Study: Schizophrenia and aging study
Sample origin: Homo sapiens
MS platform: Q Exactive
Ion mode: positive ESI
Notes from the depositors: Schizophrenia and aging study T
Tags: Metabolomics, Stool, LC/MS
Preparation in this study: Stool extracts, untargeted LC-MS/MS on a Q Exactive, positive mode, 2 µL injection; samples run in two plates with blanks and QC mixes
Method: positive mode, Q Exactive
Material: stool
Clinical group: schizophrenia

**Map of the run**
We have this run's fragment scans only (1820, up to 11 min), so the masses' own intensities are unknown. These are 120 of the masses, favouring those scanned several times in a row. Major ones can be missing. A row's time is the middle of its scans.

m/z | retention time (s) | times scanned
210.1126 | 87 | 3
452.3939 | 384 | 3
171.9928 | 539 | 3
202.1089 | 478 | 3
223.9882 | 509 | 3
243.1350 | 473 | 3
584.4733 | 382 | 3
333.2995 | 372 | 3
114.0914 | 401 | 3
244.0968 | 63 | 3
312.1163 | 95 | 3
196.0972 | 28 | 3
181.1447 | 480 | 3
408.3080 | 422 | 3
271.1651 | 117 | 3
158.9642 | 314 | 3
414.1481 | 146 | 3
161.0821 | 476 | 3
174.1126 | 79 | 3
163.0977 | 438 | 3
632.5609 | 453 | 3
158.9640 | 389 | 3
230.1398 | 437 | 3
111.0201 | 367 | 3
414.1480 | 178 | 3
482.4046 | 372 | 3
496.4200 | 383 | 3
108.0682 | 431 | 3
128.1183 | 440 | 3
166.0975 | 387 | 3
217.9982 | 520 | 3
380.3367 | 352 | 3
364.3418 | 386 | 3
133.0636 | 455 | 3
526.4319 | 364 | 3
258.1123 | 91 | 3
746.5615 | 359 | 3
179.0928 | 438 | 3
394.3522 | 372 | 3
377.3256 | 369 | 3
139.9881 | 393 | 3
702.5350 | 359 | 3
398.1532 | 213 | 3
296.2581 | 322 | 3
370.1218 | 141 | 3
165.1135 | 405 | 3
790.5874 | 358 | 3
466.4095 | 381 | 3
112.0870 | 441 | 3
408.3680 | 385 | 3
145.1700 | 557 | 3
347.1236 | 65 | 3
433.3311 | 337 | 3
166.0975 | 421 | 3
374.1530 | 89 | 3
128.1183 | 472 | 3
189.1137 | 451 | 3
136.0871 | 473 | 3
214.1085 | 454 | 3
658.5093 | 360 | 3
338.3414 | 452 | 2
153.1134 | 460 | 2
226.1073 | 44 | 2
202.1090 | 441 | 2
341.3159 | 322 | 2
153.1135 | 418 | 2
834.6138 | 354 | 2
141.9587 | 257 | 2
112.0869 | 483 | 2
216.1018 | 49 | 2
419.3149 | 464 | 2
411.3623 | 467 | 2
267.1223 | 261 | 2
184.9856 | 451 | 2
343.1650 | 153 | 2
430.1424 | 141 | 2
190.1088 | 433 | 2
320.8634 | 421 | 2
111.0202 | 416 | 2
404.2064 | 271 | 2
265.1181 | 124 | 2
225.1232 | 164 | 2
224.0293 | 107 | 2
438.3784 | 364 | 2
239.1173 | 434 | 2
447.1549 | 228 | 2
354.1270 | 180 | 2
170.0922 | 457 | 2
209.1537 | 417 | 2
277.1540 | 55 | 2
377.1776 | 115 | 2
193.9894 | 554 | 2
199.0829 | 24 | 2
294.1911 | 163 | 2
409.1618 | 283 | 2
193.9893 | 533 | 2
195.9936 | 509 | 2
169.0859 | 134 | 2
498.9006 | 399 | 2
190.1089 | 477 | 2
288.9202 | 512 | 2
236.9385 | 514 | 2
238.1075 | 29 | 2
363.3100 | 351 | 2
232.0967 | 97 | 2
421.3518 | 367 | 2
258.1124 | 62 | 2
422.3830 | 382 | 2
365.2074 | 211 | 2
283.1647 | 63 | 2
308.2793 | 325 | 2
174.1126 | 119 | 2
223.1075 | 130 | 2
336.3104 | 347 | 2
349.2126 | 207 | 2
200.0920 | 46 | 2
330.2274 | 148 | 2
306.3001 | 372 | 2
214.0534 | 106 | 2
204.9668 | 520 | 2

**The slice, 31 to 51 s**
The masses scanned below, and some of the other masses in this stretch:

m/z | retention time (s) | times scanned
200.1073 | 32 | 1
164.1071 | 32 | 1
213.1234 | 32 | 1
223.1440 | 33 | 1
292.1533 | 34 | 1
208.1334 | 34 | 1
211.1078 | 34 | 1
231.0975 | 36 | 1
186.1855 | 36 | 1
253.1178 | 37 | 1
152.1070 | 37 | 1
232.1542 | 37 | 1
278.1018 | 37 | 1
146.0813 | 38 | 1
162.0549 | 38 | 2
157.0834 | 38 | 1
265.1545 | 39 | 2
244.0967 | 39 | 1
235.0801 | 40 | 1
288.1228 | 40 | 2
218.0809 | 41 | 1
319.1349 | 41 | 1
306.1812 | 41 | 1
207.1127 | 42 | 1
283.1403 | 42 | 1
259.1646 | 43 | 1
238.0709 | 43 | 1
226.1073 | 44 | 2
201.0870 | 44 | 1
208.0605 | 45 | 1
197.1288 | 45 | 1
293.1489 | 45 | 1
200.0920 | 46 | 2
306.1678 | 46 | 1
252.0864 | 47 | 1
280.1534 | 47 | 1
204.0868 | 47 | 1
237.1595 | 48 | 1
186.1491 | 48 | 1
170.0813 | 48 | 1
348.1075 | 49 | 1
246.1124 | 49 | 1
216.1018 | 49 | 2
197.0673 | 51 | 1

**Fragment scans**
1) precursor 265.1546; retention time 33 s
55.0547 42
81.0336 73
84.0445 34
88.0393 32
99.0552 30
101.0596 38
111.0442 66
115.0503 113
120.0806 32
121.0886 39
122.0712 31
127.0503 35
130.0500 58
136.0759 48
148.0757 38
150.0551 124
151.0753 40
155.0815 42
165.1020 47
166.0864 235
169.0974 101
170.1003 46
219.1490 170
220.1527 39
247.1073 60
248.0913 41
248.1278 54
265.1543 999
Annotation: Ion C14H21N2O3+, likely [M+H]+ of C14H20N2O3; structure open.
Annotated peaks: m/z 55.0547 C4H7+; m/z 81.0336 C5H5O+; m/z 84.0445 C4H6NO+; m/z 88.0393 C3H6NO2+; m/z 99.0552 C4H7N2O+; m/z 101.0596 C5H9O2+; m/z 111.0442 C6H7O2+; m/z 115.0503 C4H7N2O2+; m/z 120.0806 C8H10N+; m/z 121.0886 C8H11N+•; m/z 127.0503 C5H7N2O2+; m/z 130.0500 C5H8NO3+; m/z 136.0759 C8H10NO+; m/z 148.0757 C9H10NO+; m/z 150.0551 C8H8NO2+; m/z 151.0753 C9H11O2+; m/z 155.0815 C7H11N2O2+; m/z 165.1020 C9H13N2O+; m/z 166.0864 C9H12NO2+ (C5H9NO lost); m/z 169.0974 C8H13N2O2+ (C6H8O lost); m/z 219.1490 C13H19N2O+ (CH2O2 lost); m/z 248.1278 C14H18NO3+ (NH3 lost); m/z 265.1543 C14H21N2O3+ (precursor)

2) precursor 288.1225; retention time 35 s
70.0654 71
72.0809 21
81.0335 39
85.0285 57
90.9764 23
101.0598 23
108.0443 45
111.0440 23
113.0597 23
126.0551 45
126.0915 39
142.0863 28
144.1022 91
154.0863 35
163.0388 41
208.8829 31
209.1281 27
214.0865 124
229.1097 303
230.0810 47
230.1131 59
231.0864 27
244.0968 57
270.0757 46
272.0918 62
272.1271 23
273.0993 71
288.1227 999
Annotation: Ion C16H18NO4+, likely [M+H]+ of C16H17NO4; structure open. A better scan would help confirm this.
Annotated peaks: m/z 70.0654 C4H8N+; m/z 72.0809 C4H10N+; m/z 81.0335 C5H5O+; m/z 85.0285 C4H5O2+; m/z 101.0598 C5H9O2+; m/z 108.0443 C6H6NO+; m/z 111.0440 C6H7O2+; m/z 113.0597 C6H9O2+; m/z 126.0551 C6H8NO2+; m/z 126.0915 C7H12NO+; m/z 142.0863 C7H12NO2+; m/z 154.0863 C8H12NO2+; m/z 163.0388 C9H7O3+; m/z 214.0865 C13H12NO2+ (C3H6O2 lost); m/z 229.1097 C14H15NO2+•; m/z 230.0810 C13H12NO3+ (C3H6O lost); m/z 244.0968 C14H14NO3+ (C2H4O lost); m/z 272.0918 C15H14NO4+ (CH4 lost); m/z 273.0993 C15H15NO4+•; m/z 288.1227 C16H18NO4+ (precursor)

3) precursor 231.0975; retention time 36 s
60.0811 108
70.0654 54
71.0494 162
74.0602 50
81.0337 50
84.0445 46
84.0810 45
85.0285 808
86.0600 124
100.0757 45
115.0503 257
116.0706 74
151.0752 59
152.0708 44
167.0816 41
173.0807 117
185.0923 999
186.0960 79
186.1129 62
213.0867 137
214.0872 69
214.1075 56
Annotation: Ion C9H15N2O5+, likely [M+H]+ of C9H14N2O5; structure open.
Annotated peaks: m/z 60.0811 C3H10N+; m/z 70.0654 C4H8N+; m/z 71.0494 C4H7O+; m/z 74.0602 C3H8NO+; m/z 81.0337 C5H5O+; m/z 84.0445 C4H6NO+; m/z 84.0810 C5H10N+; m/z 85.0285 C4H5O2+; m/z 86.0600 C4H8NO+; m/z 100.0757 C5H10NO+; m/z 115.0503 C4H7N2O2+; m/z 116.0706 C5H10NO2+; m/z 152.0708 C8H10NO2+ (CH5NO3 lost); m/z 167.0816 C8H11N2O2+ (CH2O2 + H2O lost); m/z 173.0807 C8H13O4+ (CH2N2O lost); m/z 185.0923 C8H13N2O3+ (CH2O2 lost); m/z 213.0867 C9H13N2O4+ (H2O lost)

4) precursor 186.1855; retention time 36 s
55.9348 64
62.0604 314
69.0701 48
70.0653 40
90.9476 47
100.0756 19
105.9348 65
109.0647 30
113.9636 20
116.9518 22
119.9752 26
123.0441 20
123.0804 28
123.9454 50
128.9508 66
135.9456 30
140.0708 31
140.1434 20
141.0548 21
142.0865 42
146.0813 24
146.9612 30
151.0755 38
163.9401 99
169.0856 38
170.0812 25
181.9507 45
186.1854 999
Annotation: By mass alone: 140.1434 C9H18N+, 100.0756 C5H10NO+, 70.0653 C4H8N+, 69.0701 C5H9+, 62.0604 C2H8NO+. No formula scored well. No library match.

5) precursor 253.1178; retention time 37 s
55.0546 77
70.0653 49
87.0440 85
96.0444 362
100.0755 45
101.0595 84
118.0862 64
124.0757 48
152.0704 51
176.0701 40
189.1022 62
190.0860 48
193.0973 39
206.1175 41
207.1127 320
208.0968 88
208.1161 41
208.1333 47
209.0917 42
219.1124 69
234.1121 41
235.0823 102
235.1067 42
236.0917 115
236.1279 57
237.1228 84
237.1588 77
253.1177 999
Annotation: Ion C12H17N2O4+, likely [M+H]+ of C12H16N2O4; structure open.
Annotated peaks: m/z 55.0546 C4H7+; m/z 70.0653 C4H8N+; m/z 87.0440 C4H7O2+; m/z 96.0444 C5H6NO+; m/z 100.0755 C5H10NO+; m/z 101.0595 C5H9O2+; m/z 118.0862 C5H12NO2+; m/z 124.0757 C7H10NO+; m/z 152.0704 C8H10NO2+; m/z 176.0701 C10H10NO2+ (C2H7NO2 lost); m/z 189.1022 C11H13N2O+ (CH2O2 + H2O lost); m/z 190.0860 C11H12NO2+ (CH5NO2 lost); m/z 193.0973 C10H13N2O2+ (C2H4O2 lost); m/z 207.1127 C11H15N2O2+ (CH2O2 lost); m/z 208.0968 C11H14NO3+ (CH3NO lost); m/z 209.0917 C10H13N2O3+ (C2H4O lost); m/z 236.0917 C12H14NO4+ (NH3 lost); m/z 253.1177 C12H17N2O4+ (precursor)

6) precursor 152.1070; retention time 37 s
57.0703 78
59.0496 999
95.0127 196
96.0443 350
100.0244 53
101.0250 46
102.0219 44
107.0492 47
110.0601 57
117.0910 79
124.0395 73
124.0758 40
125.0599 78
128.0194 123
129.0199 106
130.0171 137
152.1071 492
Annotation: Composition C9H14NO+; not identified further.
Annotated peaks: m/z 57.0703 C4H9+ (C5H5NO lost); m/z 59.0496 C3H7O+ (C6H7N lost); m/z 96.0443 C5H6NO+ (C4H8 lost); m/z 107.0492 C7H7O+ (C2H7N lost); m/z 110.0601 C6H8NO+ (C3H6 lost); m/z 124.0758 C7H10NO+ (C2H4 lost); m/z 152.1071 C9H14NO+ (precursor)

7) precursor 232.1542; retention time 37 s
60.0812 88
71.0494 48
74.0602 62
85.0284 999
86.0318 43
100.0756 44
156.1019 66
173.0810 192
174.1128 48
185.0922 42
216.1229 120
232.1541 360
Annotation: Fragments are those of a acylcarnitine. Mass fits CAR 4:0, C11H21NO4, as [M+H]+. Branching and the place of the chain on the backbone are not determined.
Annotated peaks: m/z 60.0812 C3H10N+; m/z 71.0494 C4H7O+; m/z 74.0602 C3H8NO+; m/z 85.0284 C4H5O2+; m/z 100.0756 C5H10NO+; m/z 156.1019 C8H14NO2+ (C3H8O2 lost); m/z 173.0810 C8H13O4+ (C3H9N lost); m/z 174.1128 C8H16NO3+ (C3H6O lost); m/z 216.1229 C10H18NO4+ (CH4 lost); m/z 232.1541 C11H22NO4+ (precursor)

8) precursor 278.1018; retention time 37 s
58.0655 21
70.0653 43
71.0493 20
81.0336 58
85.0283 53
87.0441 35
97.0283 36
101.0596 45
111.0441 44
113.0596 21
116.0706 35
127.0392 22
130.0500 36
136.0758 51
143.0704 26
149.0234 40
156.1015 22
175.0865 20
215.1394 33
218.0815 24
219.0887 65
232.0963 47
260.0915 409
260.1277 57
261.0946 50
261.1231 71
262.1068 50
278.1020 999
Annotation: Composition C14H16NO5+; not identified further.
Annotated peaks: m/z 58.0655 C3H8N+; m/z 70.0653 C4H8N+; m/z 71.0493 C4H7O+; m/z 81.0336 C5H5O+; m/z 85.0283 C4H5O2+; m/z 87.0441 C4H7O2+; m/z 97.0283 C5H5O2+; m/z 101.0596 C5H9O2+; m/z 111.0441 C6H7O2+; m/z 113.0596 C6H9O2+; m/z 116.0706 C5H10NO2+; m/z 127.0392 C6H7O3+; m/z 130.0500 C5H8NO3+; m/z 136.0758 C8H10NO+; m/z 143.0704 C7H11O3+; m/z 149.0234 C8H5O3+; m/z 218.0815 C12H12NO3+ (C2H4O2 lost); m/z 219.0887 C12H13NO3+•; m/z 232.0963 C13H14NO3+ (CH2O2 lost); m/z 260.0915 C14H14NO4+ (H2O lost); m/z 278.1020 C14H16NO5+ (precursor)

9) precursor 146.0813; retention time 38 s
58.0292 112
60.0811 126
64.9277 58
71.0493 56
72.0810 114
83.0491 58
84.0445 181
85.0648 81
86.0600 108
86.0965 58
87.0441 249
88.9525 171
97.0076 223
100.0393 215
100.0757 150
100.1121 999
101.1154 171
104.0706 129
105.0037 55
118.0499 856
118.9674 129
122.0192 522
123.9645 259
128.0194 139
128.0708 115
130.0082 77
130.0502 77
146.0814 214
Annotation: Ion C6H12NO3+, likely [M+H]+ of C6H11NO3; structure open.

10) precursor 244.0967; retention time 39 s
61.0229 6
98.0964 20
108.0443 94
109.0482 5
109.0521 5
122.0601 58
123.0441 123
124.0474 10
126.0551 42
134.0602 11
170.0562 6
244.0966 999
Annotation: Ion C14H14NO3+, likely [M+H]+ of C14H13NO3; structure open.
Annotated peaks: m/z 108.0443 C6H6NO+; m/z 122.0601 C7H8NO+; m/z 123.0441 C7H7O2+; m/z 126.0551 C6H8NO2+; m/z 134.0602 C8H8NO+; m/z 244.0966 C14H14NO3+ (precursor)

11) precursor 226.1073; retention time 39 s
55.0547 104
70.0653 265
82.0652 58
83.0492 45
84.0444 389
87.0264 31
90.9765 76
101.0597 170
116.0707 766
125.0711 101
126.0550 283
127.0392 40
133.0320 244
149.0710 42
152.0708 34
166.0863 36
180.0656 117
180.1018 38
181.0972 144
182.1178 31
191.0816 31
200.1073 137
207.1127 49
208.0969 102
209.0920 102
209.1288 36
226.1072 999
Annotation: Composition C11H16NO4+; not identified further.
Annotated peaks: m/z 55.0547 C4H7+; m/z 70.0653 C4H8N+; m/z 82.0652 C5H8N+; m/z 83.0492 C5H7O+; m/z 84.0444 C4H6NO+; m/z 101.0597 C5H9O2+; m/z 116.0707 C5H10NO2+; m/z 126.0550 C6H8NO2+; m/z 127.0392 C6H7O3+ (C5H9NO lost); m/z 152.0708 C8H10NO2+ (C3H6O2 lost); m/z 166.0863 C9H12NO2+ (C2H4O2 lost); m/z 180.0656 C9H10NO3+ (C2H6O lost); m/z 180.1018 C10H14NO2+ (CH2O2 lost); m/z 182.1178 C10H16NO2+ (CO2 lost); m/z 208.0969 C11H14NO3+ (H2O lost); m/z 226.1072 C11H16NO4+ (precursor)

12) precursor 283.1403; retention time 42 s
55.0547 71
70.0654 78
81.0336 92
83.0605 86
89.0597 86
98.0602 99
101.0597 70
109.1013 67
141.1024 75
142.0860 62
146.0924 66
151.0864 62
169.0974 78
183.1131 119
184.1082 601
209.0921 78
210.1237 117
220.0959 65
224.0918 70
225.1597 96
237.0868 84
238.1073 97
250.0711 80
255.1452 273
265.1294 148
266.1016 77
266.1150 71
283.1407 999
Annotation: Best ion formula, uncertain: C12H19N4O4+.
Annotated peaks: m/z 55.0547 C4H7+; m/z 70.0654 C4H8N+; m/z 81.0336 C5H5O+; m/z 83.0605 C4H7N2+; m/z 89.0597 C4H9O2+; m/z 98.0602 C5H8NO+; m/z 101.0597 C5H9O2+; m/z 109.1013 C8H13+; m/z 141.1024 C7H13N2O+; m/z 142.0860 C7H12NO2+; m/z 146.0924 C5H12N3O2+; m/z 151.0864 C8H11N2O+; m/z 169.0974 C8H13N2O2+; m/z 183.1131 C9H15N2O2+; m/z 184.1082 C8H14N3O2+ (C4H5NO2 lost); m/z 209.0921 C10H13N2O3+ (C2H6N2O lost); m/z 210.1237 C10H16N3O2+ (C2H3NO2 lost); m/z 220.0959 C10H12N4O2+•; m/z 224.0918 C11H14NO4+ (CH5N3 lost); m/z 237.0868 C11H13N2O4+ (CH6N2 lost); m/z 255.1452 C11H19N4O3+ (CO lost); m/z 265.1294 C12H17N4O3+ (H2O lost); m/z 283.1407 C12H19N4O4+ (precursor)

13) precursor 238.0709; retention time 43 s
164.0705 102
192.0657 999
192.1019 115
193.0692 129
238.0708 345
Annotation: Ion C11H12NO5+, likely [M+H]+ of C11H11NO5; structure open.
Annotated peaks: m/z 164.0705 C9H10NO2+ (C2H2O3 lost); m/z 192.0657 C10H10NO3+ (CH2O2 lost); m/z 238.0708 C11H12NO5+ (precursor)

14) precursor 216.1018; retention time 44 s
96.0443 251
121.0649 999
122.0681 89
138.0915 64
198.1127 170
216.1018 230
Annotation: Best ion formula, uncertain: C13H14NO2+.
Annotated peaks: m/z 96.0443 C5H6NO+; m/z 121.0649 C8H9O+ (C5H5NO lost); m/z 216.1018 C13H14NO2+ (precursor)

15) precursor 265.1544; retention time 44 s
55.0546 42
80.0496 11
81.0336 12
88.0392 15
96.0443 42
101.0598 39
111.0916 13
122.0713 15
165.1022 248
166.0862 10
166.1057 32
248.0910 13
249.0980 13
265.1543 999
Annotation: Composition C14H21N2O3+; not identified further.
Annotated peaks: m/z 55.0546 C4H7+; m/z 80.0496 C5H6N+; m/z 81.0336 C5H5O+; m/z 88.0392 C3H6NO2+; m/z 96.0443 C5H6NO+; m/z 101.0598 C5H9O2+; m/z 111.0916 C6H11N2+; m/z 165.1022 C9H13N2O+; m/z 166.0862 C9H12NO2+ (C5H9NO lost); m/z 265.1543 C14H21N2O3+ (precursor)

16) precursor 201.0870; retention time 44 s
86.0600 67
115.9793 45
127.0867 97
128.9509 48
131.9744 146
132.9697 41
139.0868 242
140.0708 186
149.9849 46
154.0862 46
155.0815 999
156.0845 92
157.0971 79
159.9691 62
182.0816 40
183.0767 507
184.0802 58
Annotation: Ion C8H13N2O4+, likely [M+H]+ of C8H12N2O4; structure open.
Annotated peaks: m/z 86.0600 C4H8NO+; m/z 127.0867 C6H11N2O+ (C2H2O3 lost); m/z 139.0868 C7H11N2O+ (CH2O3 lost); m/z 140.0708 C7H10NO2+ (CH3NO2 lost); m/z 155.0815 C7H11N2O2+ (CH2O2 lost); m/z 157.0971 C7H13N2O2+ (CO2 lost); m/z 183.0767 C8H11N2O3+ (H2O lost)

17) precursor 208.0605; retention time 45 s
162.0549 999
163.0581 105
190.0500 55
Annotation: Ion C10H10NO4+, likely [M+H]+ of C10H9NO4; structure open.
Annotated peaks: m/z 162.0549 C9H8NO2+ (CH2O2 lost); m/z 190.0500 C10H8NO3+ (H2O lost)

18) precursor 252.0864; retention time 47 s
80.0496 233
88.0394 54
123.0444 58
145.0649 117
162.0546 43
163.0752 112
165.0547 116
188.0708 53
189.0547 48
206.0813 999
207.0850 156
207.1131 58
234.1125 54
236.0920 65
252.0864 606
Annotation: Ion C12H14NO5+, likely [M+H]+ of C12H13NO5; structure open.
Annotated peaks: m/z 80.0496 C5H6N+; m/z 88.0394 C3H6NO2+; m/z 123.0444 C7H7O2+; m/z 145.0649 C10H9O+; m/z 162.0546 C9H8NO2+ (C3H6O3 lost); m/z 163.0752 C10H11O2+ (C2H3NO3 lost); m/z 165.0547 C9H9O3+ (C3H5NO2 lost); m/z 188.0708 C11H10NO2+ (CH2O2 + H2O lost); m/z 189.0547 C11H9O3+ (CH5NO2 lost); m/z 206.0813 C11H12NO3+ (CH2O2 lost); m/z 252.0864 C12H14NO5+ (precursor)

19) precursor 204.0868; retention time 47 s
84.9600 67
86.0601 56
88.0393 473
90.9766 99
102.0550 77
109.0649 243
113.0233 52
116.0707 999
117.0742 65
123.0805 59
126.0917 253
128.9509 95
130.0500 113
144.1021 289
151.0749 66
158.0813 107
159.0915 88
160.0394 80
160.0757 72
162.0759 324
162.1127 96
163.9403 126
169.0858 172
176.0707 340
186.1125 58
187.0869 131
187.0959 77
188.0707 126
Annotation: Ion C8H14NO5+, likely [M+H]+ of C8H13NO5; structure open.
Annotated peaks: m/z 86.0601 C4H8NO+; m/z 88.0393 C3H6NO2+; m/z 102.0550 C4H8NO2+; m/z 109.0649 C7H9O+ (CH5NO4 lost); m/z 113.0233 C5H5O3+ (C3H9NO2 lost); m/z 116.0707 C5H10NO2+ (C3H4O3 lost); m/z 126.0917 C7H12NO+ (CH2O4 lost); m/z 130.0500 C5H8NO3+ (C3H6O2 lost); m/z 158.0813 C7H12NO3+ (CH2O2 lost); m/z 162.0759 C6H12NO4+ (C2H2O lost)

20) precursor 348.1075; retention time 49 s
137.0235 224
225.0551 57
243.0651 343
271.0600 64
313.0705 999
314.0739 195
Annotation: Best ion formula, uncertain: C17H18NO7+.
Annotated peaks: m/z 137.0235 C7H5O3+; m/z 225.0551 C14H9O3+; m/z 243.0651 C14H11O4+; m/z 271.0600 C15H11O5+ (C2H7NO2 lost); m/z 313.0705 C17H13O6+ (H2O + NH3 lost)

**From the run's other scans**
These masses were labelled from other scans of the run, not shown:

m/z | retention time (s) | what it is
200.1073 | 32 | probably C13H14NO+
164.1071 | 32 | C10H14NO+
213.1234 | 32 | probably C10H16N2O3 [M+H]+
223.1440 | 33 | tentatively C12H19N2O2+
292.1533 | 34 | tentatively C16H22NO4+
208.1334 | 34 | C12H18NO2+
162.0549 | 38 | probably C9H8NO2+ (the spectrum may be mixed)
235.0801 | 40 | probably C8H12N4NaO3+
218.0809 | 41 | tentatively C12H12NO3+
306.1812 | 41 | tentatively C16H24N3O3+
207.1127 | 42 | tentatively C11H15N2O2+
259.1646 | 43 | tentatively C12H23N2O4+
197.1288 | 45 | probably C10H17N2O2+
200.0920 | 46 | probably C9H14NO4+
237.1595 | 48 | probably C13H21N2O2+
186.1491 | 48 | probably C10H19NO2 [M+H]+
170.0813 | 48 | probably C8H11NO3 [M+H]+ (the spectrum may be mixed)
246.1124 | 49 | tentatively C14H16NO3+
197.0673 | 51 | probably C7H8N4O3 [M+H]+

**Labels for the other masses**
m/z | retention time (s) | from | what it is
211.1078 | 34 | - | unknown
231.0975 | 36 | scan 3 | probably C9H14N2O5 [M+H]+
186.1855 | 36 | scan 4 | unknown
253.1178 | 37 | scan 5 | probably C12H16N2O4 [M+H]+
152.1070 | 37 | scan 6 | C9H14NO+
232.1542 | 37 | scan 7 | CAR 4:0, C11H21NO4 [M+H]+
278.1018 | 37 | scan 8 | C14H16NO5+
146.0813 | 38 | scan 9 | probably C6H11NO3 [M+H]+
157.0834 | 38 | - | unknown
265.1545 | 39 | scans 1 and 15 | probably C14H20N2O3 [M+H]+
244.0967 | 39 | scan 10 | probably C14H13NO3 [M+H]+
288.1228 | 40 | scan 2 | probably C16H17NO4 [M+H]+
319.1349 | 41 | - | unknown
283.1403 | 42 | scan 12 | tentatively C12H19N4O4+
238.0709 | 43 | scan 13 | probably C11H11NO5 [M+H]+
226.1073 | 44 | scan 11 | C11H16NO4+
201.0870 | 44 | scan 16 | probably C8H12N2O4 [M+H]+
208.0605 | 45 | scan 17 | probably C10H9NO4 [M+H]+
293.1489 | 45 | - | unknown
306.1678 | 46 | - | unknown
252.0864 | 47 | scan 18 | probably C12H13NO5 [M+H]+
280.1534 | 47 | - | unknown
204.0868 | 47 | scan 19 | probably C8H13NO5 [M+H]+
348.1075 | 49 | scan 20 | tentatively C17H18NO7+
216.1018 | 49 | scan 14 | tentatively C13H14NO2+